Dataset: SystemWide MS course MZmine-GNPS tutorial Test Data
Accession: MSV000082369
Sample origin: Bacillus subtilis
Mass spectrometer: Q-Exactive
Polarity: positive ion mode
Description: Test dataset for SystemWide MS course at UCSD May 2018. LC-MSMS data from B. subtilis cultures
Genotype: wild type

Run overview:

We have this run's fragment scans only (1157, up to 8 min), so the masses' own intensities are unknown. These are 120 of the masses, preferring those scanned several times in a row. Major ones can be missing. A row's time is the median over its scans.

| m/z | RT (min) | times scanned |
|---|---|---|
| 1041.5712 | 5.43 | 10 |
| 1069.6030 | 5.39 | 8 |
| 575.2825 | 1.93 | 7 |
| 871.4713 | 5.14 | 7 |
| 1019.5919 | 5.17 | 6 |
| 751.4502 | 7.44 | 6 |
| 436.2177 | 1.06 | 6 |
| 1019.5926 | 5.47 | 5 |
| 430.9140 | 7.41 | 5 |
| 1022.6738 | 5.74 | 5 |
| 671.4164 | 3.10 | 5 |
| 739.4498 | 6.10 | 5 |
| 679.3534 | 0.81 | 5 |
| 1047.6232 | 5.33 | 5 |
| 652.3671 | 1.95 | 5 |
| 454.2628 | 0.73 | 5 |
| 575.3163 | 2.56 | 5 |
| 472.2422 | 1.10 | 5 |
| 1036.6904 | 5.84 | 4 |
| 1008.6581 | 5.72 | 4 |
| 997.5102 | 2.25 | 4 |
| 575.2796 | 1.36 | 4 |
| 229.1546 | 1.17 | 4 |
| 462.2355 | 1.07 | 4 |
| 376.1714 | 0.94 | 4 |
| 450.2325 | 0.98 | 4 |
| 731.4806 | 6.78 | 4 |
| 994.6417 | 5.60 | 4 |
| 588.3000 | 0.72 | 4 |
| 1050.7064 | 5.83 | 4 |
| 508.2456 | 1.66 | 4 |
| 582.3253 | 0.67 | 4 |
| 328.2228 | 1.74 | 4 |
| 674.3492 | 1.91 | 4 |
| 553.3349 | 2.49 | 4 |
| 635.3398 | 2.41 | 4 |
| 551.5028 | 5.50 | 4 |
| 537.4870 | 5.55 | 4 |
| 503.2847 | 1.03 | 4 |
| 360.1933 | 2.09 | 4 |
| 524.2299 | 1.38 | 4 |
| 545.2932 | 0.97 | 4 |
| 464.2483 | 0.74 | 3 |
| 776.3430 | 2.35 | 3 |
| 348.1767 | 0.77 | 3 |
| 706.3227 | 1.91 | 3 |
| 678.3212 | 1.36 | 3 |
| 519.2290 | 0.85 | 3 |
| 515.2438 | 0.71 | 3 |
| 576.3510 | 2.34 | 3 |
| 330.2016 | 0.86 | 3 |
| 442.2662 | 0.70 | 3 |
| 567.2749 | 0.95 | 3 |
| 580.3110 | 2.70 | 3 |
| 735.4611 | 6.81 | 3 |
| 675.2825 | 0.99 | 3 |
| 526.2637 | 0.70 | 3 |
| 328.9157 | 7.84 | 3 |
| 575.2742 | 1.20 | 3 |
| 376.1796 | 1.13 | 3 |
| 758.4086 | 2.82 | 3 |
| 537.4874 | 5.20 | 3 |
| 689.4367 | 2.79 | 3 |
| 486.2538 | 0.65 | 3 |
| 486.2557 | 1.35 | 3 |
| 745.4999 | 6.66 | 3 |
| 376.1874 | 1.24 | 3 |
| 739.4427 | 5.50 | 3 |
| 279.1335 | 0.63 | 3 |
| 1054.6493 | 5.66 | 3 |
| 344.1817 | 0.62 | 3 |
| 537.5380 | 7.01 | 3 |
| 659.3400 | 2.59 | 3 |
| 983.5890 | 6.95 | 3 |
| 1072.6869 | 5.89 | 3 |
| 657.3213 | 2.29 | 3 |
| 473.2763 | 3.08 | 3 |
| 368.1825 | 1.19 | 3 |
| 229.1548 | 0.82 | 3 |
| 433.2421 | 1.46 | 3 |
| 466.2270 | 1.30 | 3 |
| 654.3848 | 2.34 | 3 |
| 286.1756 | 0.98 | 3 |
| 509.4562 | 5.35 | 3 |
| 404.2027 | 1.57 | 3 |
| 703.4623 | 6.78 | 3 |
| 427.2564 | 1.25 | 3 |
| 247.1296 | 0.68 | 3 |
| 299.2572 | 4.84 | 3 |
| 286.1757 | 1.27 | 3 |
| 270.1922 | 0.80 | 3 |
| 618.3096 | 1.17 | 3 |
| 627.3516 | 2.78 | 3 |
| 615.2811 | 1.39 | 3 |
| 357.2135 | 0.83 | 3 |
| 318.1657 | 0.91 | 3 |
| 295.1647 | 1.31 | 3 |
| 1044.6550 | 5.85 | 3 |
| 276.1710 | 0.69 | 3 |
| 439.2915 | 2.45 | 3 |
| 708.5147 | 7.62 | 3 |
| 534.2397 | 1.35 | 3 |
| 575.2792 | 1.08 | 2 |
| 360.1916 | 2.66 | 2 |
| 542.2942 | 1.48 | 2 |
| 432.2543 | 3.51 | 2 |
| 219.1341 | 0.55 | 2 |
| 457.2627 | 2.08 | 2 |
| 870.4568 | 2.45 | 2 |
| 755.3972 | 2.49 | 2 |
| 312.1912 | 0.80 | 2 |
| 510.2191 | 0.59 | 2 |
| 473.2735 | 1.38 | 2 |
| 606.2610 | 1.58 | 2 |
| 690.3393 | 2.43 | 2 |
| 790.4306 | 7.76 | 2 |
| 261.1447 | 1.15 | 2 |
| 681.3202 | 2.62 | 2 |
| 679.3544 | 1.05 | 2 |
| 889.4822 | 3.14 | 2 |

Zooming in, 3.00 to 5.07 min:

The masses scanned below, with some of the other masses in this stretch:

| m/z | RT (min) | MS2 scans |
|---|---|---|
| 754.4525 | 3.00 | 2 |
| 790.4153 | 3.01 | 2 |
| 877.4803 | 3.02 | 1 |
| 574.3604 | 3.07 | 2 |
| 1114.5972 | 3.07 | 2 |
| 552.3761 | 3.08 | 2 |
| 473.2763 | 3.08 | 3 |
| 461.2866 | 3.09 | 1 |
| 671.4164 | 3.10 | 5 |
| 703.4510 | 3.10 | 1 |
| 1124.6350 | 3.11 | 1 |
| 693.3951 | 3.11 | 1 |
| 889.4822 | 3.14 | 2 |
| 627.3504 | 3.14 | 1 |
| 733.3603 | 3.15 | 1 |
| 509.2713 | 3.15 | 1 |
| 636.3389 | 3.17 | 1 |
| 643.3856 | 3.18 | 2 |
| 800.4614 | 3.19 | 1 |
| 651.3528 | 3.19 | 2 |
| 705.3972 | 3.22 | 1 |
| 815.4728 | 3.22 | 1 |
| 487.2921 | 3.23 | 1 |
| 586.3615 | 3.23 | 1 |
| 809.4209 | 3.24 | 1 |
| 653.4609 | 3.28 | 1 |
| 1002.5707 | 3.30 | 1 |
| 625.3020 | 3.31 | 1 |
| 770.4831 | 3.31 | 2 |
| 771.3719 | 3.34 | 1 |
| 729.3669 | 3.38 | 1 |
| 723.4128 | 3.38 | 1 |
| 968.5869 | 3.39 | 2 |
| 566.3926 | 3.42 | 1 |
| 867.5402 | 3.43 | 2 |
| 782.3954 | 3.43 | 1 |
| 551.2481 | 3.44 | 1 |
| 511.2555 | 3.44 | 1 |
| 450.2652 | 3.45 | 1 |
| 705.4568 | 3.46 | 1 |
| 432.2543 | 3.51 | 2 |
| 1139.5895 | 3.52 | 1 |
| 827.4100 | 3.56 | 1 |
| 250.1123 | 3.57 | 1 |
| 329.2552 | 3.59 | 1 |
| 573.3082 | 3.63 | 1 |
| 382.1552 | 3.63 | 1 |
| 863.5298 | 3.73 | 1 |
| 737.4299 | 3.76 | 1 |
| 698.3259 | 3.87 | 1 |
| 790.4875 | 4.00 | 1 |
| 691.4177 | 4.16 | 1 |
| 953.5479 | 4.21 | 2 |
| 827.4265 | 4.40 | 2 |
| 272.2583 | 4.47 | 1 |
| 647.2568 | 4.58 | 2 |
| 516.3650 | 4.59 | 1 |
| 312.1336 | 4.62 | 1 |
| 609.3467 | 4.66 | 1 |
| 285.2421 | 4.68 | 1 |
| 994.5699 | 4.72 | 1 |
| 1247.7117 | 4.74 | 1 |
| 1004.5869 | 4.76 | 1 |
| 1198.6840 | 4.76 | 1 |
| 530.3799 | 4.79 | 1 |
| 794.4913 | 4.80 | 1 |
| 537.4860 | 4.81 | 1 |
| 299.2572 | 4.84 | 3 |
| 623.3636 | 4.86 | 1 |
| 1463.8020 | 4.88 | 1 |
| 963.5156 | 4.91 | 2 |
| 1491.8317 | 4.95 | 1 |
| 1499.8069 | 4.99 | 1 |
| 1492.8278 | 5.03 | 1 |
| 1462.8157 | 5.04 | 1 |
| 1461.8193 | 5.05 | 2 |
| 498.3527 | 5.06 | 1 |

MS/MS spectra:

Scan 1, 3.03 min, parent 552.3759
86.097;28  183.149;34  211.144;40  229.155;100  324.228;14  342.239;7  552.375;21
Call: Likely formula C28H49N5O6 ([M+H]+, ion C28H50N5O6+).
Candidates for C28H49N5O6 [M+H]+, with the chance of each:
33% CC(C)CC(N)C(=O)N1CCCC1C(=O)NC(CC(C)C)C(=O)N1CCCC1C(=O)NC(CC(C)C)C(=O)O
10% CCC(C)C(N)C(=O)N1CCCC1C(=O)NC(C(=O)N1CCCC1C(=O)NC(C(=O)O)C(C)CC)C(C)CC (in silico)
57% other
Peak formulas, by exact mass:
m/z 86.097 C5H12N+
m/z 183.149 C10H19N2O+
m/z 211.144 C11H19N2O2+
m/z 229.155 C11H21N2O3+
m/z 324.228 C17H30N3O3+
m/z 342.239 C17H32N3O4+
m/z 552.375 C28H50N5O6+ (precursor)

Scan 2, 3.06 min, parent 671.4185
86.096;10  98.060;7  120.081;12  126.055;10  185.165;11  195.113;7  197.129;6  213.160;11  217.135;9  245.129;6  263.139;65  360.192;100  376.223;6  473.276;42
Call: Fragments with one fitting formula: 126.055 C6H8NO2+, 120.081 C8H10N+, 98.060 C5H8NO+, 86.096 C5H12N+.

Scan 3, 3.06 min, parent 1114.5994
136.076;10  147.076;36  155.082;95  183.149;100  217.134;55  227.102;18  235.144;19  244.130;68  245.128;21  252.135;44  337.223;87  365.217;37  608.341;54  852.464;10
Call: Fragments with one fitting formula: 155.082 C7H11N2O2+, 147.076 C5H11N2O3+, 136.076 C8H10NO+.

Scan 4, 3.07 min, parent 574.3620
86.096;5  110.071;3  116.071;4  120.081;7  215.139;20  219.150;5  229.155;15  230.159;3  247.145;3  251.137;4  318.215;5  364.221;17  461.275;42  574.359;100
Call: Comes out with scan 1, and the two masses fit one molecule, C28H49N5O6, as [M+H]+ there and [M+Na]+ here. Going by this scan only: Fragments with one fitting formula: 120.081 C8H10N+, 116.071 C5H10NO2+, 110.071 C5H8N3+, 86.096 C5H12N+. Commonly read as 120.081 (phenylalanine immonium), though other structures fit.

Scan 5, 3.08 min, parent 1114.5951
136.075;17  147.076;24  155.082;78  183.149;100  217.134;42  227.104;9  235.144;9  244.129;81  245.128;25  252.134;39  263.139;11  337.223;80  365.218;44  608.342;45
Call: Fragments with one fitting formula: 155.082 C7H11N2O2+, 147.076 C5H11N2O3+.

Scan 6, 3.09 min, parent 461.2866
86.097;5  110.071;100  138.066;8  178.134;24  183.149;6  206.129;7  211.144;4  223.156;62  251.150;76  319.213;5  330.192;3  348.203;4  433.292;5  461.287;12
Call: Fragments with one fitting formula: 138.066 C6H8N3O+, 110.071 C5H8N3+. Commonly read as 110.071 (histidine immonium), though other structures fit. Candidate ion formulas, none certain: C23H37N6O4+, score 0.17.

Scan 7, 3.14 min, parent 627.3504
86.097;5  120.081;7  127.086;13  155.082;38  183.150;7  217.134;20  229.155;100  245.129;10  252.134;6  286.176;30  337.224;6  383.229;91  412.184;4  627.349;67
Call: Likely Isoleucine, L-prolyl-phenylalanyl-prolylglycyl-prolyl-, CCC(C)C(NC(=O)C1CCCN1C(=O)CNC(=O)C1CCCN1C(=O)C(Cc1ccccc1)NC(=O)C1CCCN1)C(=O)O or a close isomer (C32H46N6O7, [M+H]+).
Peak formulas, by exact mass:
m/z 86.097 C5H12N+
m/z 120.081 C8H10N+
m/z 127.086 C6H11N2O+
m/z 155.082 C7H11N2O2+
m/z 183.150 C10H19N2O+
m/z 217.134 C13H17N2O+
m/z 229.155 C11H21N2O3+
m/z 245.129 C14H17N2O2+
m/z 252.134 C12H18N3O3+
m/z 286.176 C13H24N3O4+
m/z 337.224 C17H29N4O3+
m/z 383.229 C18H31N4O5+
m/z 627.349 C32H47N6O7+ (precursor)

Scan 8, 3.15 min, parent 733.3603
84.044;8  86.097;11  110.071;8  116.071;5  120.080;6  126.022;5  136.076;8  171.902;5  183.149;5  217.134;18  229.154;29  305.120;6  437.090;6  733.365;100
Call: Fragments with one fitting formula: 136.076 C8H10NO+, 120.080 C8H10N+, 116.071 C5H10NO2+, 110.071 C5H8N3+, 86.097 C5H12N+, 84.044 C4H6NO+. Commonly read as 136.076 (tyrosine immonium), 120.080 (phenylalanine immonium), 110.071 (histidine immonium), though other structures fit.

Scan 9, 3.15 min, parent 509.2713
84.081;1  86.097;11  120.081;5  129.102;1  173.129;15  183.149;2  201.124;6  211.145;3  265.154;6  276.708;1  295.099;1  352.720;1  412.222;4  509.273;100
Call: Tentative composition C26H38N4NaO5+. This ion alone may not settle the call.
Peak formulas, by exact mass:
m/z 84.081 C5H10N+
m/z 86.097 C5H12N+
m/z 120.081 C8H10N+
m/z 129.102 C6H13N2O+
m/z 173.129 C8H17N2O2+
m/z 183.149 C10H19N2O+
m/z 265.154 C12H22N2NaO3+
m/z 509.273 C26H38N4NaO5+ (precursor)

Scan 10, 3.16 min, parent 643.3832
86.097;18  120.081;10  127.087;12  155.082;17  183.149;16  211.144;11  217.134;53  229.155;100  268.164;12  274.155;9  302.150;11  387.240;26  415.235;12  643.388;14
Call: [M+H]+ of C33H50N6O7; a weak lead is CCC(C)C(NC(=O)C1CCCN1C(=O)C(Cc1ccccc1)NC(=O)C1CCCN1C(=O)CN)C(=O)NC(CC(C)C)C(=O)O or something close to it.
Peak formulas, by exact mass:
m/z 86.097 C5H12N+
m/z 120.081 C8H10N+
m/z 127.087 C6H11N2O+
m/z 155.082 C7H11N2O2+
m/z 183.149 C10H19N2O+
m/z 211.144 C11H19N2O2+
m/z 217.134 C13H17N2O+
m/z 229.155 C11H21N2O3+
m/z 268.164 C11H20N6O2+•
m/z 274.155 C15H20N3O2+
m/z 302.150 C16H20N3O3+
m/z 387.240 C21H31N4O3+
m/z 415.235 C22H31N4O4+
m/z 643.388 C33H51N6O7+ (precursor)

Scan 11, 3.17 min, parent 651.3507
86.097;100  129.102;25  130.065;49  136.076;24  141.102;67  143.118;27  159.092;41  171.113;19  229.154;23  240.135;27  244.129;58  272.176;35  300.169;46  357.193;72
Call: Likely formula C34H46N6O7 ([M+H]+, ion C34H47N6O7+).
Candidates for C34H46N6O7 [M+H]+, with the chance of each:
8% CCC(C)C(N)C(=O)NC(Cc1c[nH]c2ccccc12)C(=O)NCC(=O)NC(CC(C)C)C(=O)NC(Cc1ccc(O)cc1)C(=O)O (in silico)
7% CCC(C)C(N)C(=O)NC(Cc1c[nH]c2ccccc12)C(=O)NCC(=O)NC(C(=O)NC(Cc1ccc(O)cc1)C(=O)O)C(C)CC (in silico)
85% other
Peak formulas, by exact mass:
m/z 86.097 C5H12N+
m/z 129.102 C6H13N2O+
m/z 130.065 C9H8N+
m/z 136.076 C8H10NO+
m/z 141.102 C7H13N2O+
m/z 143.118 C7H15N2O+
m/z 159.092 C10H11N2+
m/z 171.113 C8H15N2O2+
m/z 229.154 C11H21N2O3+
m/z 240.135 C11H18N3O3+
m/z 244.129 C10H18N3O4+
m/z 272.176 C16H22N3O+
m/z 357.193 C19H25N4O3+

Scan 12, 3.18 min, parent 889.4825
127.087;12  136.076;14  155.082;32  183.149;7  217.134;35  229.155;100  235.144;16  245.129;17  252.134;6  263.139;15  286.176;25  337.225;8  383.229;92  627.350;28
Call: [M+H]+ of C46H64N8O10; a weak lead is CCC(C)C(NC(=O)C1CCCN1C(=O)CNC(=O)C1CCCN1C(=O)C(Cc1ccccc1)NC(=O)C1CCCN1C(=O)C(Cc1ccc(O)cc1)NC(=O)C(N)C(C)C)C(=O)O or something close to it.
Candidates for C46H64N8O10 [M+H]+, with the chance of each:
37% CCC(C)C(NC(=O)C1CCCN1C(=O)CNC(=O)C1CCCN1C(=O)C(Cc1ccccc1)NC(=O)C1CCCN1C(=O)C(Cc1ccc(O)cc1)NC(=O)C(N)C(C)C)C(=O)O
3% CCC(C)C(NC(=O)C1CCCN1C(=O)CNC(=O)C1CCCN1C(=O)C(Cc1ccccc1)NC(=O)C1CCCN1C(=O)C(NC(=O)C(N)Cc1ccc(O)cc1)C(C)C)C(=O)O (in silico)
60% other
Peak formulas, by exact mass:
m/z 127.087 C6H11N2O+
m/z 136.076 C8H10NO+
m/z 155.082 C7H11N2O2+
m/z 183.149 C10H19N2O+
m/z 217.134 C13H17N2O+
m/z 229.155 C11H21N2O3+
m/z 235.144 C13H19N2O2+
m/z 245.129 C14H17N2O2+
m/z 252.134 C12H18N3O3+
m/z 263.139 C14H19N2O3+
m/z 286.176 C13H24N3O4+
m/z 337.225 C17H29N4O3+
m/z 627.350 C32H47N6O7+

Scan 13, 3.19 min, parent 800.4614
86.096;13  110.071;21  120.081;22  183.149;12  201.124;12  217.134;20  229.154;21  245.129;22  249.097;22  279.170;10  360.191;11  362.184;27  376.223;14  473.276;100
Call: Fragments with one fitting formula: 120.081 C8H10N+, 110.071 C5H8N3+, 86.096 C5H12N+. Commonly read as 120.081 (phenylalanine immonium), 110.071 (histidine immonium), though other structures fit.

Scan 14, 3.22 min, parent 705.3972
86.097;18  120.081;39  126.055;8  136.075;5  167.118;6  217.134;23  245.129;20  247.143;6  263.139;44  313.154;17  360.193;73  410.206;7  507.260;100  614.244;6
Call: Likely formula C38H52N6O7 ([M+H]+, ion C38H53N6O7+).
Peak formulas, by exact mass:
m/z 86.097 C5H12N+
m/z 120.081 C8H10N+
m/z 126.055 C6H8NO2+
m/z 167.118 C9H15N2O+
m/z 217.134 C13H17N2O+
m/z 245.129 C14H17N2O2+
m/z 247.143 C14H19N2O2+
m/z 263.139 C14H19N2O3+
m/z 313.154 C18H21N2O3+
m/z 360.193 C19H26N3O4+
m/z 507.260 C28H35N4O5+

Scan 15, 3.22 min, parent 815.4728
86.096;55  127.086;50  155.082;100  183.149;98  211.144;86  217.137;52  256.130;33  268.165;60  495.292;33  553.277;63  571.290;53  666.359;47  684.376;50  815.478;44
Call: Fragments with one fitting formula: 155.082 C7H11N2O2+, 127.086 C6H11N2O+, 86.096 C5H12N+. Commonly read as 86.096 (leucine or isoleucine immonium), though other structures fit.

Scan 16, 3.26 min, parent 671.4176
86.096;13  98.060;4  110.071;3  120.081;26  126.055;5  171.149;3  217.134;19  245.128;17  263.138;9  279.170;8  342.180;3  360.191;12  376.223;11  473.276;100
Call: Fragments with one fitting formula: 120.081 C8H10N+, 86.096 C5H12N+. Commonly read as 120.081 (phenylalanine immonium), though other structures fit.

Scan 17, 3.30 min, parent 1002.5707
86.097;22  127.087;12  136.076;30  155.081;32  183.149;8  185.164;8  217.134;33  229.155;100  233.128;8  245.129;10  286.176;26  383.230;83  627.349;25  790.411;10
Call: Likely formula C52H75N9O11 ([M+H]+, ion C52H76N9O11+).
Peak formulas, by exact mass:
m/z 86.097 C5H12N+
m/z 127.087 C6H11N2O+
m/z 136.076 C8H10NO+
m/z 155.081 C7H11N2O2+
m/z 183.149 C10H19N2O+
m/z 185.164 C10H21N2O+
m/z 217.134 C13H17N2O+
m/z 229.155 C11H21N2O3+
m/z 233.128 C13H17N2O2+
m/z 245.129 C14H17N2O2+
m/z 286.176 C13H24N3O4+

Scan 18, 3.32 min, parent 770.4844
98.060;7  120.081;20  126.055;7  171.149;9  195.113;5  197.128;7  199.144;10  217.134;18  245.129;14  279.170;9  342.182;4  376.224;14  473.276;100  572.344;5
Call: Likely formula C40H63N7O8 ([M+H]+, ion C40H64N7O8+).
Candidates for C40H63N7O8 [M+H]+, with the chance of each:
14% CC(C)CC(NC(=O)C(Cc1ccccc1)NC(=O)C1CCCN1C(=O)C1CCCN1C(=O)C(NC(=O)C(NC(=O)C(N)C(C)C)C(C)C)C(C)C)C(=O)O (in silico)
86% other
Peak formulas, by exact mass:
m/z 98.060 C5H8NO+
m/z 120.081 C8H10N+
m/z 126.055 C6H8NO2+
m/z 171.149 C9H19N2O+
m/z 195.113 C10H15N2O2+
m/z 197.128 C10H17N2O2+
m/z 199.144 C10H19N2O2+
m/z 217.134 C13H17N2O+
m/z 245.129 C14H17N2O2+
m/z 279.170 C15H23N2O3+
m/z 342.182 C19H24N3O3+
m/z 473.276 C25H37N4O5+
m/z 572.344 C30H46N5O6+

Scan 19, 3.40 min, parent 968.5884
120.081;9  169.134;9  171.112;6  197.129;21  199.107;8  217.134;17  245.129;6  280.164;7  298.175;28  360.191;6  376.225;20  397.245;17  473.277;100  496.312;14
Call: Fragments with one fitting formula: 169.134 C9H17N2O+, 120.081 C8H10N+.

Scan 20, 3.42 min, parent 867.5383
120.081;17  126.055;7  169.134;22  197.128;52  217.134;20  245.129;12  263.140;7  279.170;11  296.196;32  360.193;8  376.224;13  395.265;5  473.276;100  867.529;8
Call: Tentative composition C45H71N8O9+.
Peak formulas, by exact mass:
m/z 120.081 C8H10N+
m/z 126.055 C6H8NO2+
m/z 169.134 C9H17N2O+
m/z 197.128 C10H17N2O2+
m/z 217.134 C13H17N2O+
m/z 245.129 C14H17N2O2+
m/z 263.140 C14H19N2O3+
m/z 279.170 C15H23N2O3+
m/z 296.196 C15H26N3O3+
m/z 867.529 C45H71N8O9+ (precursor)

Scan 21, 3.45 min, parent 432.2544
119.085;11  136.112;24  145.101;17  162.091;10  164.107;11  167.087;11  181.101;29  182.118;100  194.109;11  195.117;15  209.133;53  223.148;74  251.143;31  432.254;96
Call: Tentative composition C28H34NO3+. This ion alone may not settle the call.
Peak formulas, by exact mass:
m/z 119.085 C9H11+
m/z 136.112 C9H14N+
m/z 145.101 C11H13+
m/z 162.091 C10H12NO+
m/z 164.107 C10H14NO+
m/z 167.087 C13H11+
m/z 181.101 C14H13+
m/z 182.118 C10H16NO2+
m/z 194.109 C15H14+•
m/z 195.117 C15H15+
m/z 209.133 C16H17+
m/z 223.148 C17H19+
m/z 251.143 C18H19O+
m/z 432.254 C28H34NO3+ (precursor)

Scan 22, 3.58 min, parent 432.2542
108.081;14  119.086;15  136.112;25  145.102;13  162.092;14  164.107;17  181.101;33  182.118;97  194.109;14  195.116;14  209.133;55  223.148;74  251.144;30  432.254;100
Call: Candidate ion formulas, none certain: C28H34NO3+, score 0.69. The first would be C28H33NO3 as [M+H]+. Assuming C28H34NO3+: fragments: 251.144 C18H19O+, 223.148 C17H19+, 209.133 C16H17+, 195.116 C15H15+, 182.118 C10H16NO2+, 181.101 C14H13+, 164.107 C10H14NO+, 162.092 C10H12NO+, 145.102 C11H13+, 136.112 C9H14N+, 119.086 C9H11+, 108.081 C7H10N+.

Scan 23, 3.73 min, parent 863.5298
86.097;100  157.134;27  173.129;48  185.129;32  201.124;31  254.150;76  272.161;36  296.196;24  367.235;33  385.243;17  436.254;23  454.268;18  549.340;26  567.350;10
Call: Fragments with one fitting formula: 173.129 C8H17N2O2+, 157.134 C8H17N2O+, 86.097 C5H12N+. Commonly read as 86.097 (leucine or isoleucine immonium), though other structures fit.

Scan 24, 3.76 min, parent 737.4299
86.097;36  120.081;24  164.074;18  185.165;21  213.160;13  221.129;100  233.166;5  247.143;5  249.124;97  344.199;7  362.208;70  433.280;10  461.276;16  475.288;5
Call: Fragments with one fitting formula: 120.081 C8H10N+, 86.097 C5H12N+. Commonly read as 120.081 (phenylalanine immonium), 86.097 (leucine or isoleucine immonium), though other structures fit.

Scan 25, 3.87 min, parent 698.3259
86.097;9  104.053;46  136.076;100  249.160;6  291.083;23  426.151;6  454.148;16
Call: Fragments with one fitting formula: 136.076 C8H10NO+, 86.097 C5H12N+. Commonly read as 136.076 (tyrosine immonium), though other structures fit.

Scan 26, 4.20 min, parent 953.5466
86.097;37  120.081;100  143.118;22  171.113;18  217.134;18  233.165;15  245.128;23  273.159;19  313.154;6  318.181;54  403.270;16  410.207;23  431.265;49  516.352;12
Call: Fragments with one fitting formula: 171.113 C8H15N2O2+, 143.118 C7H15N2O+, 120.081 C8H10N+, 86.097 C5H12N+. Commonly read as 120.081 (phenylalanine immonium), 86.097 (leucine or isoleucine immonium), though other structures fit.

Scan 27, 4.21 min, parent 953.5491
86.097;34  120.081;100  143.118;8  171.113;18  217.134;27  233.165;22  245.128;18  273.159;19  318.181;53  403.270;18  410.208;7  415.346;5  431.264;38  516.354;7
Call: Fragments with one fitting formula: 171.113 C8H15N2O2+, 143.118 C7H15N2O+, 120.081 C8H10N+, 86.097 C5H12N+. Commonly read as 120.081 (phenylalanine immonium), 86.097 (leucine or isoleucine immonium), though other structures fit.

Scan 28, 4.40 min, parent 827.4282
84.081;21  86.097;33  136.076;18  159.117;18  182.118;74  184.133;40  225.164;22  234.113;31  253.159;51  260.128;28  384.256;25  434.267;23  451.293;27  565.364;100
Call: Fragments with one fitting formula: 159.117 C12H15+, 136.076 C8H10NO+, 86.097 C5H12N+, 84.081 C5H10N+. Commonly read as 136.076 (tyrosine immonium), 86.097 (leucine or isoleucine immonium), 84.081 (lysine or pipecolate immonium), though other structures fit.

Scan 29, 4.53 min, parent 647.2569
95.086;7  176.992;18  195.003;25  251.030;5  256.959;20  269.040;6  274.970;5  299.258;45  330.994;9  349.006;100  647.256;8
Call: Likely formula C24H50O14P2 ([M+Na]+, ion C24H50NaO14P2+).
Candidates for C24H50O14P2 [M+Na]+, with the chance of each:
14% CCC(C)CCCCCCCCCCC(=O)OCC(O)COP(=O)(O)OCC(O)COP(=O)(O)OCC(O)CO (in silico)
4% CCCCCCCCCCCCCCC(=O)OCC(O)COP(=O)(O)OCC(O)COP(=O)(O)OCC(O)CO (in silico)
82% other
Peak formulas, by exact mass:
m/z 95.086 C7H11+
m/z 176.992 C3H7NaO5P+
m/z 195.003 C3H9NaO6P+
m/z 251.030 C6H13NaO7P+
m/z 256.959 C3H8NaO8P2+
m/z 274.970 C3H10NaO9P2+
m/z 299.258 C18H35O3+
m/z 647.256 C24H50NaO14P2+ (precursor)

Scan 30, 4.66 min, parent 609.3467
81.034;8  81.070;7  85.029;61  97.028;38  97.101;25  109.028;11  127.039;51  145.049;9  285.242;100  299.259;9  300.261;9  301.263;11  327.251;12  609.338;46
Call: Tentative composition C29H53O13+.
Peak formulas, by exact mass:
m/z 81.034 C5H5O+
m/z 81.070 C6H9+
m/z 85.029 C4H5O2+
m/z 97.028 C5H5O2+
m/z 97.101 C7H13+
m/z 109.028 C6H5O2+
m/z 127.039 C6H7O3+
m/z 145.049 C6H9O4+
m/z 285.242 C17H33O3+
m/z 299.259 C18H35O3+

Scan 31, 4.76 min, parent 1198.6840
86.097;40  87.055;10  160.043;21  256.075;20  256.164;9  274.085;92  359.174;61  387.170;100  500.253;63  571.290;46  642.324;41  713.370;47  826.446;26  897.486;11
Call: Fragments with one fitting formula: 87.055 C3H7N2O+, 86.097 C5H12N+. Commonly read as 86.097 (leucine or isoleucine immonium), though other structures fit.

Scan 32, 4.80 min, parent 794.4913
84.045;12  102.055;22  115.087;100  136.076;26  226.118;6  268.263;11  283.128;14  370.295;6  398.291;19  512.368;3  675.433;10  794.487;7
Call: Fragments with one fitting formula: 136.076 C8H10NO+, 115.087 C5H11N2O+, 102.055 C4H8NO2+, 84.045 C4H6NO+. Commonly read as 136.076 (tyrosine immonium), though other structures fit.

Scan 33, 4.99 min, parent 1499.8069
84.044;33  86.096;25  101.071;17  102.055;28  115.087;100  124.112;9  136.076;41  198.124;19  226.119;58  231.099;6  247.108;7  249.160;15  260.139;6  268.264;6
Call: Fragments with one fitting formula: 136.076 C8H10NO+, 124.112 C8H14N+, 115.087 C5H11N2O+, 102.055 C4H8NO2+, 101.071 C4H9N2O+, 86.096 C5H12N+, 84.044 C4H6NO+. Commonly read as 136.076 (tyrosine immonium), 86.096 (leucine or isoleucine immonium), 84.044 (glutamate or glutamine fragment), though other structures fit.

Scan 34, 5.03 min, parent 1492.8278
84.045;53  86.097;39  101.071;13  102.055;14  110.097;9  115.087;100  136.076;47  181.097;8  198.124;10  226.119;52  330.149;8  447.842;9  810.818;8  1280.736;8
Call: Fragments with one fitting formula: 136.076 C8H10NO+, 115.087 C5H11N2O+, 110.097 C7H12N+, 102.055 C4H8NO2+, 101.071 C4H9N2O+, 86.097 C5H12N+, 84.045 C4H6NO+. Commonly read as 136.076 (tyrosine immonium), 86.097 (leucine or isoleucine immonium), 84.045 (glutamate or glutamine fragment), though other structures fit.

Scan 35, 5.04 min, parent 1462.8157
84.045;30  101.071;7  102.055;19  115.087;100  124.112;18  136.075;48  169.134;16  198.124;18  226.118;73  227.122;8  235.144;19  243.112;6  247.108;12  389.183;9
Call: Likely formula C72H111N13O19 ([M+H]+, ion C72H112N13O19+).
Candidates for C72H111N13O19 [M+H]+, with the chance of each:
44% CCCCCCCCCCCCCC(O)CC(=O)NC(CCC(=O)O)C(=O)NC(CCCN)C(=O)NC1Cc2ccc(cc2)NC(=O)C(C(C)CC)NC(=O)C(Cc2ccc(O)cc2)NC(=O)C(CCC(N)=O)NC(=O)C2CCCN2C(=O)C(C)NC(=O)C(CCC(=O)O)NC(=O)C(C(C)O)NC1=O
56% other
Peak formulas, by exact mass:
m/z 84.045 C4H6NO+
m/z 101.071 C4H9N2O+
m/z 102.055 C4H8NO2+
m/z 115.087 C5H11N2O+
m/z 124.112 C8H14N+
m/z 136.075 C8H10NO+
m/z 169.134 C9H17N2O+
m/z 198.124 C9H16N3O2+
m/z 226.118 C10H16N3O3+
m/z 235.144 C13H19N2O2+
m/z 243.112 C14H15N2O2+
m/z 247.108 C13H15N2O3+

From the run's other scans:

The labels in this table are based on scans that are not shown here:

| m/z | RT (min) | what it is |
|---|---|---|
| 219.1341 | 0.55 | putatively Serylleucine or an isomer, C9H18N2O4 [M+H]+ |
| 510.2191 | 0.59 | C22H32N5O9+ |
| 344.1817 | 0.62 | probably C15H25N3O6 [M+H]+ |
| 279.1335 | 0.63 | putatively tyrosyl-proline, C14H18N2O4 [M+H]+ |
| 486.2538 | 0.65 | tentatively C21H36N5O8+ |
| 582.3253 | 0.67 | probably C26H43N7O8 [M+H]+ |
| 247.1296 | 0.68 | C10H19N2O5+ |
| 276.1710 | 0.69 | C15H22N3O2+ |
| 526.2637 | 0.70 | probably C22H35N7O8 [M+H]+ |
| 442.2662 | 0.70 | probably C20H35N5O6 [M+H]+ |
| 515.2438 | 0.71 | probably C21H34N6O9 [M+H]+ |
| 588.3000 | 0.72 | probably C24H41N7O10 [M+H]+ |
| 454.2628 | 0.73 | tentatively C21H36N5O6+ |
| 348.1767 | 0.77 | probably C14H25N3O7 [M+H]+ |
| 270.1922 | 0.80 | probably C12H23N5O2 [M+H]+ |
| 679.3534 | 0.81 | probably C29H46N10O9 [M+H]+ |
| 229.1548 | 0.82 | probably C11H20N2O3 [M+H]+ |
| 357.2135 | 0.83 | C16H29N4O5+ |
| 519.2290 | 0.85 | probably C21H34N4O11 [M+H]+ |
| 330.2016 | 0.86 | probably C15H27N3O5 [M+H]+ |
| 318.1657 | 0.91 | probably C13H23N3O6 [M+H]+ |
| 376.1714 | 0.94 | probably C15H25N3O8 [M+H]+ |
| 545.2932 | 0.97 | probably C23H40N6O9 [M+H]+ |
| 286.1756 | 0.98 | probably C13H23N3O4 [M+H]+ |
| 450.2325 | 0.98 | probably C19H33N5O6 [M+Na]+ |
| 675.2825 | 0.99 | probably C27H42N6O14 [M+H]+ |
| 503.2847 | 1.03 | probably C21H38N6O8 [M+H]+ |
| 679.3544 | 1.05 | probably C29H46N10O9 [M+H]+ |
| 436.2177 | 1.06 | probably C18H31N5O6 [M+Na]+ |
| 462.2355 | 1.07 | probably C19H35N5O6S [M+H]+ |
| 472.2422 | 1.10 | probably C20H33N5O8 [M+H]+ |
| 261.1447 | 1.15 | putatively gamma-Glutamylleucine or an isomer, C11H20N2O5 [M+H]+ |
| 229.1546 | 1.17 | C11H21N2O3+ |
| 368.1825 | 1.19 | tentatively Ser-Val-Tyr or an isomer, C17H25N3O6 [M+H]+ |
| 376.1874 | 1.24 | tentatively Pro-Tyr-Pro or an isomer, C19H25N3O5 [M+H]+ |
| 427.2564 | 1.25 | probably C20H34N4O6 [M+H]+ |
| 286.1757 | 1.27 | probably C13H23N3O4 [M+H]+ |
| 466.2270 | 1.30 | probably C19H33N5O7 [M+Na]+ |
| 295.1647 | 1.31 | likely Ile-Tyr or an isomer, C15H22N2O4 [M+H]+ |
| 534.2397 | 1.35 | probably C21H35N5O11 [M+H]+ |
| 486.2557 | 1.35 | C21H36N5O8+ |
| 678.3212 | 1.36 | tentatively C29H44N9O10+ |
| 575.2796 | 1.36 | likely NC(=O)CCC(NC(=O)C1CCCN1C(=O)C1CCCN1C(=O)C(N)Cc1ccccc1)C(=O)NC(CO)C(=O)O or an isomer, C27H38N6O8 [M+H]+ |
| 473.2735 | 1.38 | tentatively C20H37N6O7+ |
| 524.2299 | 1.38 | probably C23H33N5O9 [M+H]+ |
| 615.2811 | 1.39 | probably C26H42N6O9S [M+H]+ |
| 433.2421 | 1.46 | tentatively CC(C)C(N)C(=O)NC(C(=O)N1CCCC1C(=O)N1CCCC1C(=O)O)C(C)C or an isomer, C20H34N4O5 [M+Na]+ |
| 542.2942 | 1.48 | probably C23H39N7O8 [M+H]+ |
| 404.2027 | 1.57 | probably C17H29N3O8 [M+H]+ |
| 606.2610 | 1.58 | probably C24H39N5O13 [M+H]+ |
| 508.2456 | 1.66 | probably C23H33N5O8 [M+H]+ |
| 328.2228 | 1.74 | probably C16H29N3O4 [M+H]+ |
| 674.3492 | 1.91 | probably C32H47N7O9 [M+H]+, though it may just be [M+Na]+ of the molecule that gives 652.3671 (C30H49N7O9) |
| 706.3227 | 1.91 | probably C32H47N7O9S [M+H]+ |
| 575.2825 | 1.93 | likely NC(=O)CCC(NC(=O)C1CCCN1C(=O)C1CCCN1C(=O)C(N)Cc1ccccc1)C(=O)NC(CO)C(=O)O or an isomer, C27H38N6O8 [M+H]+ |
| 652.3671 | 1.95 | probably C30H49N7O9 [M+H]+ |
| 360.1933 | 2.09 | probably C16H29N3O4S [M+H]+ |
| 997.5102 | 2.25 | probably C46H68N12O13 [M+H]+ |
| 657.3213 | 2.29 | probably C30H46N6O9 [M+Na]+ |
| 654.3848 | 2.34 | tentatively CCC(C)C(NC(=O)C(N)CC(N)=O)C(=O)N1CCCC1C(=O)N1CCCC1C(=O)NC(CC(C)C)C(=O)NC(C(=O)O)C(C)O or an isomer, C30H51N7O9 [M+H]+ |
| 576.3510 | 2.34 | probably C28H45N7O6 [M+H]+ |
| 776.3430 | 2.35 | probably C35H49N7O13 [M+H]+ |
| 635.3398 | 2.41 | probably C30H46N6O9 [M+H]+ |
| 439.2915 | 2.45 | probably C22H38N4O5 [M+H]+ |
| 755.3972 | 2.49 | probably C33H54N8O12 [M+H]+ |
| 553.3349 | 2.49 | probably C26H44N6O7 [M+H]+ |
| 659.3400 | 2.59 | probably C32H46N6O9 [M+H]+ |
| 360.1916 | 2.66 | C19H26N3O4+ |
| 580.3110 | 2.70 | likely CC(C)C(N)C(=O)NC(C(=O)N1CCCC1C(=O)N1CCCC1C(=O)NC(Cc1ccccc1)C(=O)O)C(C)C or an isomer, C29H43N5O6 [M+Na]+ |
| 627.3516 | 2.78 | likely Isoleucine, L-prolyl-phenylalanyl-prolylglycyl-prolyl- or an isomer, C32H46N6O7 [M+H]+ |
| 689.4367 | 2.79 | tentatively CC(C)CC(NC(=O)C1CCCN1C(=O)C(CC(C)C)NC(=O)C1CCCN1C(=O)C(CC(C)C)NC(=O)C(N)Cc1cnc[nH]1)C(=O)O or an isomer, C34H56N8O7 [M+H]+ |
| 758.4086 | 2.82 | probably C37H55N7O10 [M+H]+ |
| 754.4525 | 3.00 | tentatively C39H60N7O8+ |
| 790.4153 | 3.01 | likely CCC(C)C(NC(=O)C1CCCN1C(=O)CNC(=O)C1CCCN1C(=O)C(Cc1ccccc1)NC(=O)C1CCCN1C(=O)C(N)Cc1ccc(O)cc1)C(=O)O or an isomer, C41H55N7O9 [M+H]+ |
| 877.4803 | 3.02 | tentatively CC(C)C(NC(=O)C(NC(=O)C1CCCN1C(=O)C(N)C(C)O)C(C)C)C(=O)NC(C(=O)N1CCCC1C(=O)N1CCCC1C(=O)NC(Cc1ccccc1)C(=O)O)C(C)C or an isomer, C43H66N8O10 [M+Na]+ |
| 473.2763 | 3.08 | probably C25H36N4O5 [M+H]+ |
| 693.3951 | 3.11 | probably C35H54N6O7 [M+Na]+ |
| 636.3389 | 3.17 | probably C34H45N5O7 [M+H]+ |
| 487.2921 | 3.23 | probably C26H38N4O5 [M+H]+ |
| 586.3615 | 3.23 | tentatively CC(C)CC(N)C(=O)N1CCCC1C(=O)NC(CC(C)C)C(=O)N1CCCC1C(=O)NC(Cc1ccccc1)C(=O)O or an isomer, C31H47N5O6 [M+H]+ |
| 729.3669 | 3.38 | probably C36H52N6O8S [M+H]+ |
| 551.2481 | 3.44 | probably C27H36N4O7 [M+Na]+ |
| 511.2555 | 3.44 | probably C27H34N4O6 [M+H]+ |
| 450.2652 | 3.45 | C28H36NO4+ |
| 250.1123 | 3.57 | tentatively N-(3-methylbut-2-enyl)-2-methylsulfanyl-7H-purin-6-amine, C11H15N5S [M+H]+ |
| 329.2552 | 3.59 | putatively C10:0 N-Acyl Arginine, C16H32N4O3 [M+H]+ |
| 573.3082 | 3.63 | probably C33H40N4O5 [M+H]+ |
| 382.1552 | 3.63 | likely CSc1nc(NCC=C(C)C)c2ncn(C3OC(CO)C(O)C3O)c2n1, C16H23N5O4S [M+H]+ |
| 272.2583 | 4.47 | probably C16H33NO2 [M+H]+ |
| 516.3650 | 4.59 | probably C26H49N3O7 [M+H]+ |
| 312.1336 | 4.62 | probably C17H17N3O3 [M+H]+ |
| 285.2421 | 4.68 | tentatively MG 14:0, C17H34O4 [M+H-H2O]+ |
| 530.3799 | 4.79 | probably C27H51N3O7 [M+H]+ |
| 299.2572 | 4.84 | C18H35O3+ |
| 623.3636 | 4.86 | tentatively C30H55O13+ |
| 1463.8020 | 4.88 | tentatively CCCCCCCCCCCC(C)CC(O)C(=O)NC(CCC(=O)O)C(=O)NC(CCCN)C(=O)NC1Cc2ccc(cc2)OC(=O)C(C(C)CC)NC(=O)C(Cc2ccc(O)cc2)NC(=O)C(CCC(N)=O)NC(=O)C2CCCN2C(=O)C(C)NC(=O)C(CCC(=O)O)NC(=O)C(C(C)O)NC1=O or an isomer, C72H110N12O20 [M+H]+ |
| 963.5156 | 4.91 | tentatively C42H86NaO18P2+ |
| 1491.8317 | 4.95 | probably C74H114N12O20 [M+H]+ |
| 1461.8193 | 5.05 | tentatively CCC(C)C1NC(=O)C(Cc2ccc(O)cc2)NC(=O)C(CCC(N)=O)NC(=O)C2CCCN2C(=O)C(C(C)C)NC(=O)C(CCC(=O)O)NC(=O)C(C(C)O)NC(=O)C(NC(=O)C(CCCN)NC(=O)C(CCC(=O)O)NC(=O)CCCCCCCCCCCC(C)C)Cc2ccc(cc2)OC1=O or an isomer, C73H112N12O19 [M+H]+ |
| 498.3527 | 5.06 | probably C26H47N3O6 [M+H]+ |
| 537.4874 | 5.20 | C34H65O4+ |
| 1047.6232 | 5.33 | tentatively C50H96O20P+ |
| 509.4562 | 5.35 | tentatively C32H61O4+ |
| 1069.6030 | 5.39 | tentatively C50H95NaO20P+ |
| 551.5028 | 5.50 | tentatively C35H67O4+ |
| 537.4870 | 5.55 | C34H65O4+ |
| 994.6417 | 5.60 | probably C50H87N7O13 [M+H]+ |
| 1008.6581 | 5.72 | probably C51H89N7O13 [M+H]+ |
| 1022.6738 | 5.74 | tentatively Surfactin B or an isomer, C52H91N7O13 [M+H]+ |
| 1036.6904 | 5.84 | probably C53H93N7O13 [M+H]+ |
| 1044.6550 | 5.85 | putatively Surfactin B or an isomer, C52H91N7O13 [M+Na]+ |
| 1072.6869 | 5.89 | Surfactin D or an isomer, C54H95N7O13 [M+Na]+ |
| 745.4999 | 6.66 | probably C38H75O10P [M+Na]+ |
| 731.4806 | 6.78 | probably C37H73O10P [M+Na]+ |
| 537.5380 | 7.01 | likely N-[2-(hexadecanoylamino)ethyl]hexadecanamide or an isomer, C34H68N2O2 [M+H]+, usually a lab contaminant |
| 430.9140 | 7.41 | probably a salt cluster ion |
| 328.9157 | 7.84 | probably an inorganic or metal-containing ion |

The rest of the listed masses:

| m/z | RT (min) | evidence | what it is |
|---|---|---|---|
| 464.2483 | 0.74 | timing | probably [M+Na]+ of the molecule that gives 442.2662 (C20H35N5O6) |
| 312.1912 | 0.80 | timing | probably [M+H-H2O]+ of the molecule that gives 330.2016 (C15H27N3O5) |
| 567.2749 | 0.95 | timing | probably [M+Na]+ of the molecule that gives 545.2932 (C23H40N6O9) |
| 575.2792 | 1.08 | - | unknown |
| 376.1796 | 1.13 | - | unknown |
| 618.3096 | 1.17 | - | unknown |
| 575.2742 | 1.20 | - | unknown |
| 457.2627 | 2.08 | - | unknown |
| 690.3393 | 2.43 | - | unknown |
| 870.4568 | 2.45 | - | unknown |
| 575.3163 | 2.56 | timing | probably [M+Na]+ of the molecule that gives 553.3349 (C26H44N6O7) |
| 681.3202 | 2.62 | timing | probably [M+Na]+ of the molecule that gives 659.3400 (C32H46N6O9) |
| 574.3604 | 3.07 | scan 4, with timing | probably [M+Na]+ of the molecule that gives 552.3761 (C28H49N5O6) |
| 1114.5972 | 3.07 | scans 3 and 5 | unknown |
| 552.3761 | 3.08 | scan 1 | probably C28H49N5O6 [M+H]+ |
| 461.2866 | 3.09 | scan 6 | unknown |
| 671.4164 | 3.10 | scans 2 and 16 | unknown |
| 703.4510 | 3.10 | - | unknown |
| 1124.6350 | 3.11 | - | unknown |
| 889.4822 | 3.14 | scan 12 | tentatively CCC(C)C(NC(=O)C1CCCN1C(=O)CNC(=O)C1CCCN1C(=O)C(Cc1ccccc1)NC(=O)C1CCCN1C(=O)C(Cc1ccc(O)cc1)NC(=O)C(N)C(C)C)C(=O)O or an isomer, C46H64N8O10 [M+H]+ |
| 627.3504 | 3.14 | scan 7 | likely Isoleucine, L-prolyl-phenylalanyl-prolylglycyl-prolyl- or an isomer, C32H46N6O7 [M+H]+ |
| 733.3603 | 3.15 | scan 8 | unknown |
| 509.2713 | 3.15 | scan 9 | tentatively C26H38N4NaO5+ |
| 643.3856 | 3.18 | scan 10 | tentatively CCC(C)C(NC(=O)C1CCCN1C(=O)C(Cc1ccccc1)NC(=O)C1CCCN1C(=O)CN)C(=O)NC(CC(C)C)C(=O)O or an isomer, C33H50N6O7 [M+H]+ |
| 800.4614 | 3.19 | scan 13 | unknown |
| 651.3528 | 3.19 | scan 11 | probably C34H46N6O7 [M+H]+ |
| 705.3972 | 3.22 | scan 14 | probably C38H52N6O7 [M+H]+ |
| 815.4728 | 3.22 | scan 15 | unknown |
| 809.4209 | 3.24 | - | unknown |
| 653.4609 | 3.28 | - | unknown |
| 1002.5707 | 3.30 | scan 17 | probably C52H75N9O11 [M+H]+ |
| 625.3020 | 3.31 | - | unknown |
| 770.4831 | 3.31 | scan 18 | probably C40H63N7O8 [M+H]+ |
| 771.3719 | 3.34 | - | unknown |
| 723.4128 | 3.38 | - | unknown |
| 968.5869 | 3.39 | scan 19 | unknown |
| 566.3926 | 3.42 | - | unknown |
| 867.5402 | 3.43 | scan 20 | tentatively C45H71N8O9+ |
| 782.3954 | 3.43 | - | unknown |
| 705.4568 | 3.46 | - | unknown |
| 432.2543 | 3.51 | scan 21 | tentatively C28H34NO3+ |
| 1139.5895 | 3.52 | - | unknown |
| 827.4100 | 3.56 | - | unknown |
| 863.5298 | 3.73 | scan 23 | unknown |
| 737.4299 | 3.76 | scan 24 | unknown |
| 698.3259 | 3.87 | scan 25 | unknown |
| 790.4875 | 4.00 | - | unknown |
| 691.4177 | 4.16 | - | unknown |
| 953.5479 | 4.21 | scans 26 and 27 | unknown |
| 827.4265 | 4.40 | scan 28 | unknown |
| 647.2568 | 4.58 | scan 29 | probably C24H50O14P2 [M+Na]+ |
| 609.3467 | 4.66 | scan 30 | tentatively C29H53O13+ |
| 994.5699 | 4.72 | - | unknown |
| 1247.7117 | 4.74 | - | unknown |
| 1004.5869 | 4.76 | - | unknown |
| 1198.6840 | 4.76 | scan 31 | unknown |
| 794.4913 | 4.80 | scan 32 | unknown |
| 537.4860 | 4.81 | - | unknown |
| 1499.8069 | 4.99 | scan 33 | unknown |
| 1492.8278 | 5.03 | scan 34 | unknown |
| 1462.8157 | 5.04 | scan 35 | probably C72H111N13O19 [M+H]+ |
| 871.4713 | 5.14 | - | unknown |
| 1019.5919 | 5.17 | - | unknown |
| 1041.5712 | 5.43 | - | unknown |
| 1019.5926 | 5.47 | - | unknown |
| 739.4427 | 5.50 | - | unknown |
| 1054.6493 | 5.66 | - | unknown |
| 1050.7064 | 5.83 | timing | probably [M+H]+ of the molecule that gives 1072.6869 (Surfactin D or an isomer) |
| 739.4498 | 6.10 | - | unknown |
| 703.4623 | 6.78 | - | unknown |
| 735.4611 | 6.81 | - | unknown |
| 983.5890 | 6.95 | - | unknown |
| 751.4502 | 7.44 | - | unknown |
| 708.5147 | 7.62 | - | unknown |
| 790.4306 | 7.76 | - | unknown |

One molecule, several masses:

- At 0.70 min, 2 masses probably come from one molecule, C20H35N5O6: 442.2662 [M+H]+ and 464.2483 [M+Na]+.
- At 0.86 min, 2 masses probably come from one molecule, C15H27N3O5: 330.2016 [M+H]+ and 312.1912 [M+H-H2O]+.
- At 0.97 min, 2 masses probably come from one molecule, C23H40N6O9: 545.2932 [M+H]+ and 567.2749 [M+Na]+.
- At 2.49 min, 2 masses probably come from one molecule, C26H44N6O7: 553.3349 [M+H]+ and 575.3163 [M+Na]+.
- At 2.59 min, 2 masses probably come from one molecule, C32H46N6O9: 659.3400 [M+H]+ and 681.3202 [M+Na]+.
- At 3.08 min, 2 masses probably come from one molecule, C28H49N5O6: 552.3761 [M+H]+ and 574.3604 [M+Na]+.
- At 5.89 min, 2 masses probably come from one molecule, Surfactin D or an isomer (C54H95N7O13): 1072.6869 [M+Na]+ and 1050.7064 [M+H]+.